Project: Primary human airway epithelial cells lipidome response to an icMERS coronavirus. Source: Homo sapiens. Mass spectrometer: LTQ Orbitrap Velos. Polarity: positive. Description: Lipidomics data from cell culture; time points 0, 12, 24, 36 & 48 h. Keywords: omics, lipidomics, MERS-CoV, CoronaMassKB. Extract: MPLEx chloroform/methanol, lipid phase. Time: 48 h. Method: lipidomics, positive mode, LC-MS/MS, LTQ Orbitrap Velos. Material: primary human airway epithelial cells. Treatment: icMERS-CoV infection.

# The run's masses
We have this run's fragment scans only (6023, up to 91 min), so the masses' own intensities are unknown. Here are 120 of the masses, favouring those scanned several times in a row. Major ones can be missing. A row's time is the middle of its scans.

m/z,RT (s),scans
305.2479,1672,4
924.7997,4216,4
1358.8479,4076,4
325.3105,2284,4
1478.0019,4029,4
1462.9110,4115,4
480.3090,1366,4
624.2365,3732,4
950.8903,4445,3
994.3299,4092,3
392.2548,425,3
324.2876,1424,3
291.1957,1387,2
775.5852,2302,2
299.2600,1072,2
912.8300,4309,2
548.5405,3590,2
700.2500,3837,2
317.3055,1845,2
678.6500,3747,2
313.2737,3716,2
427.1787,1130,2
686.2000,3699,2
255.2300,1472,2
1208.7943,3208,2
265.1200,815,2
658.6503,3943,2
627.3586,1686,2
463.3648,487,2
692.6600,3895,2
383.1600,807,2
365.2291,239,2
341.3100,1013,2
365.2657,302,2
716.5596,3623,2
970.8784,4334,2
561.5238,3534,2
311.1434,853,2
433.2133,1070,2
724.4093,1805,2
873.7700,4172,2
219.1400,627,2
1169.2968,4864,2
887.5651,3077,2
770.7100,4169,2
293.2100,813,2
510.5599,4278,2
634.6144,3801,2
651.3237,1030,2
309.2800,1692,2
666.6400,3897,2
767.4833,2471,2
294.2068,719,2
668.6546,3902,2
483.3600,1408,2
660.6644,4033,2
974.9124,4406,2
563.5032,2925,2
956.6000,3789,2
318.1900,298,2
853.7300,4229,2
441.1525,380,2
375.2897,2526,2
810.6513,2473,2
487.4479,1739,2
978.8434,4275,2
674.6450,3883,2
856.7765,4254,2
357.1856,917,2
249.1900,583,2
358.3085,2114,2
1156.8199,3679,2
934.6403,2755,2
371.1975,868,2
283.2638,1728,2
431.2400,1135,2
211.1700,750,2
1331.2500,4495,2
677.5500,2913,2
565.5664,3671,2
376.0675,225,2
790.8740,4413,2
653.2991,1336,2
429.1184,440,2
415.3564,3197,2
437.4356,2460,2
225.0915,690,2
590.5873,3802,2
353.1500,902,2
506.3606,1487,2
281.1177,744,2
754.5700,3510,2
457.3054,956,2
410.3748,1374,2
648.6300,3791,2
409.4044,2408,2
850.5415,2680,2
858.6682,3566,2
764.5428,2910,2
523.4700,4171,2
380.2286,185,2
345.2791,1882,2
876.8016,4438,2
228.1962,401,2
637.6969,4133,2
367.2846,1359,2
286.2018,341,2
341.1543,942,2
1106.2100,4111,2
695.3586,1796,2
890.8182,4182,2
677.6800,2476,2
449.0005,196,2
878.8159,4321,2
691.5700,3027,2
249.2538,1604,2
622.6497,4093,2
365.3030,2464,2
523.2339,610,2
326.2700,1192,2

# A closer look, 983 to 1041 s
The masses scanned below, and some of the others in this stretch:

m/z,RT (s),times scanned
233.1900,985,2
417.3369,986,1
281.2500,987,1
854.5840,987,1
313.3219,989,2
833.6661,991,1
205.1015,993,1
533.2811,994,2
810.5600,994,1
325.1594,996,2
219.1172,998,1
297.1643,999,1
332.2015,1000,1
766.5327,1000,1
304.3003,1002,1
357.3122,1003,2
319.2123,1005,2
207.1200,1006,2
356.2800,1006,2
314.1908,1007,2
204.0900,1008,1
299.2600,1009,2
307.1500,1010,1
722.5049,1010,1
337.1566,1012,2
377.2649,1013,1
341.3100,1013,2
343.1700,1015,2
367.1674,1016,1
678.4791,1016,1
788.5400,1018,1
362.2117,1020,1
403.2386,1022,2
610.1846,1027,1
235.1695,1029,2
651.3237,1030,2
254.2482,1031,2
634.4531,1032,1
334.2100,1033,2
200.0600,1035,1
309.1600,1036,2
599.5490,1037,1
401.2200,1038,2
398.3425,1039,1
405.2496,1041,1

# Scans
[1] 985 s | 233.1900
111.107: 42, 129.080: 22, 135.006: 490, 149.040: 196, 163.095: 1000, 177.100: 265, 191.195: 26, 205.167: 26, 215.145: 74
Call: Ion formula C16H25O+; adduct and structure open. A better scan would help confirm this. Some main peaks are unassigned, so the spectrum may be mixed.

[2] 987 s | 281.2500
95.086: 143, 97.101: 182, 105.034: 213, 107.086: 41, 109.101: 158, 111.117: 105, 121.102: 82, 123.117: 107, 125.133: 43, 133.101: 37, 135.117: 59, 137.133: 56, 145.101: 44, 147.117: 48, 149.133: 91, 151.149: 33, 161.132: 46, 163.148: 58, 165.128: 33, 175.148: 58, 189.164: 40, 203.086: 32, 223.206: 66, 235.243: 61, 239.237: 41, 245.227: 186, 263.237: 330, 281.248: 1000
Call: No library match. No confident formula. Small ions: 165.128 C11H17O+, 151.149 C11H19+.

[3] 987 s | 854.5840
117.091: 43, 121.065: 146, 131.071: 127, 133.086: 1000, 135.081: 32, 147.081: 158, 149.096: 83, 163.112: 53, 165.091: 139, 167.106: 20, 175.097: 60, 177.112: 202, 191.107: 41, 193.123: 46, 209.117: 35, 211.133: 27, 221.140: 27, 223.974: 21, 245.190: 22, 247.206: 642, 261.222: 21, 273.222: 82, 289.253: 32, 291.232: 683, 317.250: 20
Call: [M+NH4]+ of C43H80O15; a weak lead is CCCCCCCCCc1ccc(OCCOCCOCCOCCOCCOCCOCCOCCOCCOCCOCCOCCOCCOCCO)cc1 or something close to it. Likely class: Phenol ethers.
Possible structures for C43H80O15 [M+NH4]+ (probability): CCCCCCCCCc1ccc(OCCOCCOCCOCCOCCOCCOCCOCCOCCOCCOCCOCCOCCOCCO)cc1: 23%; CCC(C)CCC(CC)c1ccc(OCCOCCOCCOCCOCCOCCOCCOCCOCCOCCOCCOCCOCCOCCO)cc1: 4%; CCCCCCC(C)(C)c1ccc(OCCOCCOCCOCCOCCOCCOCCOCCOCCOCCOCCOCCOCCOCCO)cc1: 3%; something else: 70%
Peak assignments: 117.091 = C6H13O2+; 121.065 = C8H9O+; 131.071 = C6H11O3+; 133.086 = C6H13O3+; 147.081 = C10H11O+; 149.096 = C10H13O+; 163.112 = C11H15O+; 165.091 = C10H13O2+; 175.097 = C8H15O4+; 177.112 = C8H17O4+; 191.107 = C12H15O2+; 193.123 = C12H17O2+; 247.206 = C17H27O+; 273.222 = C19H29O+; 291.232 = C19H31O2+

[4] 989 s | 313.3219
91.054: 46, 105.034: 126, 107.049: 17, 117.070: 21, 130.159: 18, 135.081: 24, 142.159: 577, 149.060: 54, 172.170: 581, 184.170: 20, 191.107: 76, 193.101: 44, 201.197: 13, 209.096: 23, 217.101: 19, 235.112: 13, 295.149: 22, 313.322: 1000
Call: C19H41N2O+; most likely C19H40N2O as [M+H]+. No structure assigned. Likely class: Carboxylic acids and derivatives.
Possible structures for C19H40N2O [M+H]+ (probability): CCCCCCCCNCCC(=O)NCCCCCCCC (in silico): 10%; something else: 90%
Peak assignments: 91.054 = C7H7+; 142.159 = C9H20N+; 172.170 = C10H22NO+; 313.322 = precursor

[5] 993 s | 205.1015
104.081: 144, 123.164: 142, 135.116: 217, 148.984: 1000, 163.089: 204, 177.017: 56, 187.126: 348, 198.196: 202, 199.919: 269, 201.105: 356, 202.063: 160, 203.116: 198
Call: Ion formula probably C16H13+. This ion alone may not settle the call. Some main peaks are unassigned, so the spectrum may be mixed.

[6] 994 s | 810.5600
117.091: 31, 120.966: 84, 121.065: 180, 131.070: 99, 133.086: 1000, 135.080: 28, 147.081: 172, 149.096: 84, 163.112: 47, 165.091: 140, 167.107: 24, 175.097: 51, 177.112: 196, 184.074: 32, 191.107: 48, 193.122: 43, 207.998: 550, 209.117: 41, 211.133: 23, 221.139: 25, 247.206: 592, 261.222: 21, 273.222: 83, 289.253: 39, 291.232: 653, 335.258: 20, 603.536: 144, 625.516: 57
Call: [M+NH4]+ of C41H76O14; a weak lead is CCCCCCCCCc1ccc(OCCOCCOCCOCCOCCOCCOCCOCCOCCOCCOCCOCCOCCO)cc1 or something close to it. Likely class: Phenol ethers.
Possible structures for C41H76O14 [M+NH4]+ (probability): CCCCCCCCCc1ccc(OCCOCCOCCOCCOCCOCCOCCOCCOCCOCCOCCOCCOCCO)cc1: 38%; CCC(C)CCC(CC)c1ccc(OCCOCCOCCOCCOCCOCCOCCOCCOCCOCCOCCOCCOCCO)cc1: 6%; CCCCCCC(C)(C)c1ccc(OCCOCCOCCOCCOCCOCCOCCOCCOCCOCCOCCOCCOCCO)cc1: 5%; CCCCCC(C)(CC)c1ccc(OCCOCCOCCOCCOCCOCCOCCOCCOCCOCCOCCOCCOCCO)cc1: 4%; something else: 47%
Peak assignments: 121.065 = C8H9O+; 131.070 = C6H11O3+; 133.086 = C6H13O3+; 147.081 = C10H11O+; 149.096 = C10H13O+; 163.112 = C11H15O+; 165.091 = C10H13O2+; 175.097 = C8H15O4+; 177.112 = C8H17O4+; 191.107 = C12H15O2+; 193.122 = C12H17O2+; 209.117 = C12H17O3+; 247.206 = C17H27O+; 273.222 = C19H29O+; 291.232 = C19H31O2+; 603.536 = C39H71O4+

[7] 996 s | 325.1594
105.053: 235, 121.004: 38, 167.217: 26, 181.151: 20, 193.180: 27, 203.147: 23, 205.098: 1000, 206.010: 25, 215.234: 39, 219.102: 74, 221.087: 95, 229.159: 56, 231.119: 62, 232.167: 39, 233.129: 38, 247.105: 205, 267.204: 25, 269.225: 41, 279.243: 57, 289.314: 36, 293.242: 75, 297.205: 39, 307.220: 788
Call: Ion formula C24H21O+; adduct and structure open. A better scan would help confirm this. Some main peaks are unassigned, so the spectrum may be mixed.

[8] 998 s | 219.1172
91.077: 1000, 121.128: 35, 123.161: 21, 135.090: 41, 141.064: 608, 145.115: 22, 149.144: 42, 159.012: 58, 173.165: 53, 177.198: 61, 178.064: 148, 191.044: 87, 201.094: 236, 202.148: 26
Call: Ion formula C17H15+; adduct and structure open. A better scan would help confirm this. Some main peaks are unassigned, so the spectrum may be mixed.

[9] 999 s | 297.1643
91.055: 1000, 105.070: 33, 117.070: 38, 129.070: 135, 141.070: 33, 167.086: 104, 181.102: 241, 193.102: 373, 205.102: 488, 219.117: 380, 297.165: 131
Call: Ion formula C23H21+; adduct and structure open.
Peak assignments: 91.055 = C7H7+; 129.070 = C10H9+; 167.086 = C13H11+; 181.102 = C14H13+; 193.102 = C15H13+; 205.102 = C16H13+ loss of C7H8; 219.117 = C17H15+ loss of C6H6; 297.165 = precursor

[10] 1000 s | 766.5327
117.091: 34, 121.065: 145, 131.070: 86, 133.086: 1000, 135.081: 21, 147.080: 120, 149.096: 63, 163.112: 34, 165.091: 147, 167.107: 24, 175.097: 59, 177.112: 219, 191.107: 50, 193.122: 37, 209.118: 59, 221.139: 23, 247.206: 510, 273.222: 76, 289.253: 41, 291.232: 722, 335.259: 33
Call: [M+NH4]+ of C39H72O13; a weak lead is CCCCCCCCCc1ccc(OCCOCCOCCOCCOCCOCCOCCOCCOCCOCCOCCOCCO)cc1 or something close to it. Likely class: Phenol ethers.
Possible structures for C39H72O13 [M+NH4]+ (probability): CCCCCCCCCc1ccc(OCCOCCOCCOCCOCCOCCOCCOCCOCCOCCOCCOCCO)cc1: 23%; CCC(C)CCC(CC)c1ccc(OCCOCCOCCOCCOCCOCCOCCOCCOCCOCCOCCOCCO)cc1: 4%; CCCCCCC(C)(C)c1ccc(OCCOCCOCCOCCOCCOCCOCCOCCOCCOCCOCCOCCO)cc1: 3%; something else: 70%
Peak assignments: 121.065 = C8H9O+; 131.070 = C6H11O3+; 133.086 = C6H13O3+; 147.080 = C10H11O+; 149.096 = C10H13O+; 165.091 = C10H13O2+; 175.097 = C8H15O4+; 177.112 = C8H17O4+; 191.107 = C12H15O2+; 209.118 = C12H17O3+; 247.206 = C17H27O+; 273.222 = C19H29O+; 289.253 = C20H33O+; 291.232 = C19H31O2+

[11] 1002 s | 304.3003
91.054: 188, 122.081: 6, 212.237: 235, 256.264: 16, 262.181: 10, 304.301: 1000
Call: Ion formula C21H38N+; adduct and structure open. Likely class: Benzene and substituted derivatives.
Peak assignments: 91.054 = C7H7+; 212.237 = C14H30N+ loss of C7H8; 304.301 = precursor

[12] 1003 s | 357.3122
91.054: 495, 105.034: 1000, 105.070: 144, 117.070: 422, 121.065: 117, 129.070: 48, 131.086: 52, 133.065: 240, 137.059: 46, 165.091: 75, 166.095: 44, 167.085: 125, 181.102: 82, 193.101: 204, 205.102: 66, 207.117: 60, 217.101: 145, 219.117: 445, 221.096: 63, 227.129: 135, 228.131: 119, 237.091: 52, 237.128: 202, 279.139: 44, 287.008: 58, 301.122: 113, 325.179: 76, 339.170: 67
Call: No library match. No confident formula. Small ions: 131.086 C10H11+, 117.070 C9H9+, 105.070 C8H9+, 91.054 C7H7+.

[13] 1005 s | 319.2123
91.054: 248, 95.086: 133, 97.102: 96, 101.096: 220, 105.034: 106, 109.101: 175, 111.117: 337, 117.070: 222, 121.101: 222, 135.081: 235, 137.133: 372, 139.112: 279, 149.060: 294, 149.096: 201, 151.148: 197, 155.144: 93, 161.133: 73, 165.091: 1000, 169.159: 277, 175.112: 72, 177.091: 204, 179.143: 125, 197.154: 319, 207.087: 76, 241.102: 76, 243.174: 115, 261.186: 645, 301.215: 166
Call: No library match. Ranked ion formulas (unconfirmed): C17H27N4O2+, score 0.24. Small ions: 155.144 C10H19O+, 151.148 C11H19+, 137.133 C10H17+, 117.070 C9H9+, 111.117 C8H15+, 109.101 C8H13+, 101.096 C6H13O+, 97.102 C7H13+, 95.086 C7H11+, 91.054 C7H7+.

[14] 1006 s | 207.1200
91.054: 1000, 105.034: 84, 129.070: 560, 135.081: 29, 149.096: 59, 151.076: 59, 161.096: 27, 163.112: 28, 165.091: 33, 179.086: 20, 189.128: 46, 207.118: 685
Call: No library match. Ranked ion formulas (unconfirmed): C13H19S+, score 0.13. Small ions: 91.054 C7H7+.

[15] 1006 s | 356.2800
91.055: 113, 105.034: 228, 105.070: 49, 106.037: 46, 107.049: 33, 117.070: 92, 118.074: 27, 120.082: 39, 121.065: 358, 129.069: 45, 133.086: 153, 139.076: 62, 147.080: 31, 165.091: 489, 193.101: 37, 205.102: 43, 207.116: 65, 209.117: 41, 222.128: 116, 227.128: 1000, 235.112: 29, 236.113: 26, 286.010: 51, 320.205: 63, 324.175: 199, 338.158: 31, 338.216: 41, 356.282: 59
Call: [M+NH4]+ of C20H34O4; best candidate, uncertain: CC(C)(C)CC(C)(C)c1ccc(OCCOCCOCCO)cc1. Likely class: Benzene and substituted derivatives.
Possible structures for C20H34O4 [M+NH4]+ (probability): CC(C)(C)CC(C)(C)c1ccc(OCCOCCOCCO)cc1: 52%; something else: 48%
Peak assignments: 91.055 = C7H7+; 105.034 = C7H5O+; 105.070 = C8H9+; 117.070 = C9H9+; 121.065 = C8H9O+; 129.069 = C10H9+; 139.076 = C8H11O2+; 165.091 = C10H13O2+; 227.128 = C12H19O4+; 356.282 = precursor

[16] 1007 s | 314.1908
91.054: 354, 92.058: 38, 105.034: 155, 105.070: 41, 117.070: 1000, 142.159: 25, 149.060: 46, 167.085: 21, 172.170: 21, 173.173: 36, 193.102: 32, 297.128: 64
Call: Ion formula probably C23H24N+.
Peak assignments: 91.054 = C7H7+; 105.070 = C8H9+; 117.070 = C9H9+

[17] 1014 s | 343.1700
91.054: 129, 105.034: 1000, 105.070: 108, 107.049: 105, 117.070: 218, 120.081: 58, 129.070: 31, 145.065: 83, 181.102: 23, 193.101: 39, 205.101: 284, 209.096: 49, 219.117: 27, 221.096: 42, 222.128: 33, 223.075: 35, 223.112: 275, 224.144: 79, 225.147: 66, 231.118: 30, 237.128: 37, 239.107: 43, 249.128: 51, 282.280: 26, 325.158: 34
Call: Ion formula probably C24H23O2+.
Peak assignments: 91.054 = C7H7+; 105.034 = C7H5O+; 105.070 = C8H9+; 107.049 = C7H7O+; 117.070 = C9H9+; 145.065 = C10H9O+; 205.101 = C16H13+; 209.096 = C15H13O+; 221.096 = C16H13O+; 223.112 = C16H15O+; 239.107 = C16H15O2+; 249.128 = C18H17O+ loss of C6H6O

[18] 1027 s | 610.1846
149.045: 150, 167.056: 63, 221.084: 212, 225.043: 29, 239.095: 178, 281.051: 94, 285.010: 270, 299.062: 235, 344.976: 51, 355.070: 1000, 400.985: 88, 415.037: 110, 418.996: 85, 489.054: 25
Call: Likely siloxane background ion.

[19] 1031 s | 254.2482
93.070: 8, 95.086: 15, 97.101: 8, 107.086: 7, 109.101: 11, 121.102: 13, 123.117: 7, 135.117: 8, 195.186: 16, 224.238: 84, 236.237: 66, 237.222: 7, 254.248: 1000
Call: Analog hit: SPB 17:1;O2 | [M+H-H2O]+ | delta -14.0157 | -CH2. Ion formula C16H32NO+. The formula is firmer than the structure.
Peak assignments: 93.070 = C7H9+; 95.086 = C7H11+; 97.101 = C7H13+; 107.086 = C8H11+; 109.101 = C8H13+; 121.102 = C9H13+; 135.117 = C10H15+; 224.238 = C15H30N+ loss of CH2O; 236.237 = C16H30N+ loss of H2O; 237.222 = C16H29O+ loss of NH3; 254.248 = precursor

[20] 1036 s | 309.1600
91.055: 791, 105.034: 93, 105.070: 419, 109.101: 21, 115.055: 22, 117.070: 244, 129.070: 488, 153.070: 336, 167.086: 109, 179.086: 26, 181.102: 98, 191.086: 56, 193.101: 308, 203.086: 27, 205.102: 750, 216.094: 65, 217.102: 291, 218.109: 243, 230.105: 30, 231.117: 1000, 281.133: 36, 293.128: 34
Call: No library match. No confident formula. Small ions: 129.070 C10H9+, 117.070 C9H9+, 105.070 C8H9+, 91.055 C7H7+.

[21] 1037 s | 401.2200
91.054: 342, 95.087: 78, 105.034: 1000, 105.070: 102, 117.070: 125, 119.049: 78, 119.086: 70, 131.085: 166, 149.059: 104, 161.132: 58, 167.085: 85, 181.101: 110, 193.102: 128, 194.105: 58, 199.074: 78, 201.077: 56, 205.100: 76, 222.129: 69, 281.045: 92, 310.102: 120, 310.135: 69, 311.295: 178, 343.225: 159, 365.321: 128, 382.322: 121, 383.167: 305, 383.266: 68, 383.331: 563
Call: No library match. No confident formula. Small ions: 161.132 C12H17+, 131.085 C10H11+, 119.086 C9H11+, 117.070 C9H9+, 105.070 C8H9+, 91.054 C7H7+.

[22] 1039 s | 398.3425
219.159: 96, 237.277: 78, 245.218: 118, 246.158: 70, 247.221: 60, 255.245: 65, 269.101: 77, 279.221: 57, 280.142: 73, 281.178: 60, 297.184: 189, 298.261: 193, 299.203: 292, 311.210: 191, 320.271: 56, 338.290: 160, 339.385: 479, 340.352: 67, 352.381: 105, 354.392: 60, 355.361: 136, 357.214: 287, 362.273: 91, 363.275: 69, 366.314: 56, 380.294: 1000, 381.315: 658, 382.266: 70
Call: Ion formula probably C27H44NO+.

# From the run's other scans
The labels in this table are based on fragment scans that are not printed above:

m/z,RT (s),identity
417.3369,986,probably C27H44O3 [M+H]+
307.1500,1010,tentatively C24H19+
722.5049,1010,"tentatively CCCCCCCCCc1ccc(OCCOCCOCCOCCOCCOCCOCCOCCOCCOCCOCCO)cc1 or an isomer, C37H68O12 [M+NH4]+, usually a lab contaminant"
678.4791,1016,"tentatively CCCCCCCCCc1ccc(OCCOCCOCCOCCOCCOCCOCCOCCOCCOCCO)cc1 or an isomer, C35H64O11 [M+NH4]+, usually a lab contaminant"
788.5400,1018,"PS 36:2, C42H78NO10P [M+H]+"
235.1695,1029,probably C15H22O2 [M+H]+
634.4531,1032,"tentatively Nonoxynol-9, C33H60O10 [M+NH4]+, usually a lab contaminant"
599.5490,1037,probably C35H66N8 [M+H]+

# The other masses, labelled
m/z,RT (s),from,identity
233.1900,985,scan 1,probably C16H25O+ (the spectrum may be mixed)
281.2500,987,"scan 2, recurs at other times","unknown (perhaps background, or a peak's tail)"
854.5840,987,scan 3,"tentatively CCCCCCCCCc1ccc(OCCOCCOCCOCCOCCOCCOCCOCCOCCOCCOCCOCCOCCOCCO)cc1 or an isomer, C43H80O15 [M+NH4]+, usually a lab contaminant"
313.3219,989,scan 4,probably C19H40N2O [M+H]+
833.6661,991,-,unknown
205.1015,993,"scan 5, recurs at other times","tentatively C16H13+ (the spectrum may be mixed) (perhaps background, or a peak's tail)"
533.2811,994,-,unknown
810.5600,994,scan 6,"tentatively CCCCCCCCCc1ccc(OCCOCCOCCOCCOCCOCCOCCOCCOCCOCCOCCOCCOCCO)cc1 or an isomer, C41H76O14 [M+NH4]+, usually a lab contaminant"
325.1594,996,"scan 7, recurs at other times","probably C24H21O+ (the spectrum may be mixed) (perhaps background, or a peak's tail)"
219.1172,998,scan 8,probably C17H15+ (the spectrum may be mixed)
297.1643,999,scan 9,C23H21+
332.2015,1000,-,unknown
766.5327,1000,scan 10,"tentatively CCCCCCCCCc1ccc(OCCOCCOCCOCCOCCOCCOCCOCCOCCOCCOCCOCCO)cc1 or an isomer, C39H72O13 [M+NH4]+, usually a lab contaminant"
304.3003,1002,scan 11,C21H38N+
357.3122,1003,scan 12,unknown
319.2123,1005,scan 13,unknown
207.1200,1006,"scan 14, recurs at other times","unknown (perhaps background, or a peak's tail)"
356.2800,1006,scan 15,"tentatively CC(C)(C)CC(C)(C)c1ccc(OCCOCCOCCO)cc1, C20H34O4 [M+NH4]+, usually a lab contaminant"
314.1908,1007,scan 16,tentatively C23H24N+
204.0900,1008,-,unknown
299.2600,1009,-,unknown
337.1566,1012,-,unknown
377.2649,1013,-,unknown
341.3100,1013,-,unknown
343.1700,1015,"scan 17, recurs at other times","tentatively C24H23O2+ (perhaps background, or a peak's tail)"
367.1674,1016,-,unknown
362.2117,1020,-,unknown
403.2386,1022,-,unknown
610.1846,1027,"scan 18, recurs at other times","probably a siloxane background ion (perhaps background, or a peak's tail)"
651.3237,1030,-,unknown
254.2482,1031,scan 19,C16H32NO+
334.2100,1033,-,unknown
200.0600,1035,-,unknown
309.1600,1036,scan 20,unknown
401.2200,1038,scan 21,unknown
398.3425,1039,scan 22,tentatively C27H44NO+
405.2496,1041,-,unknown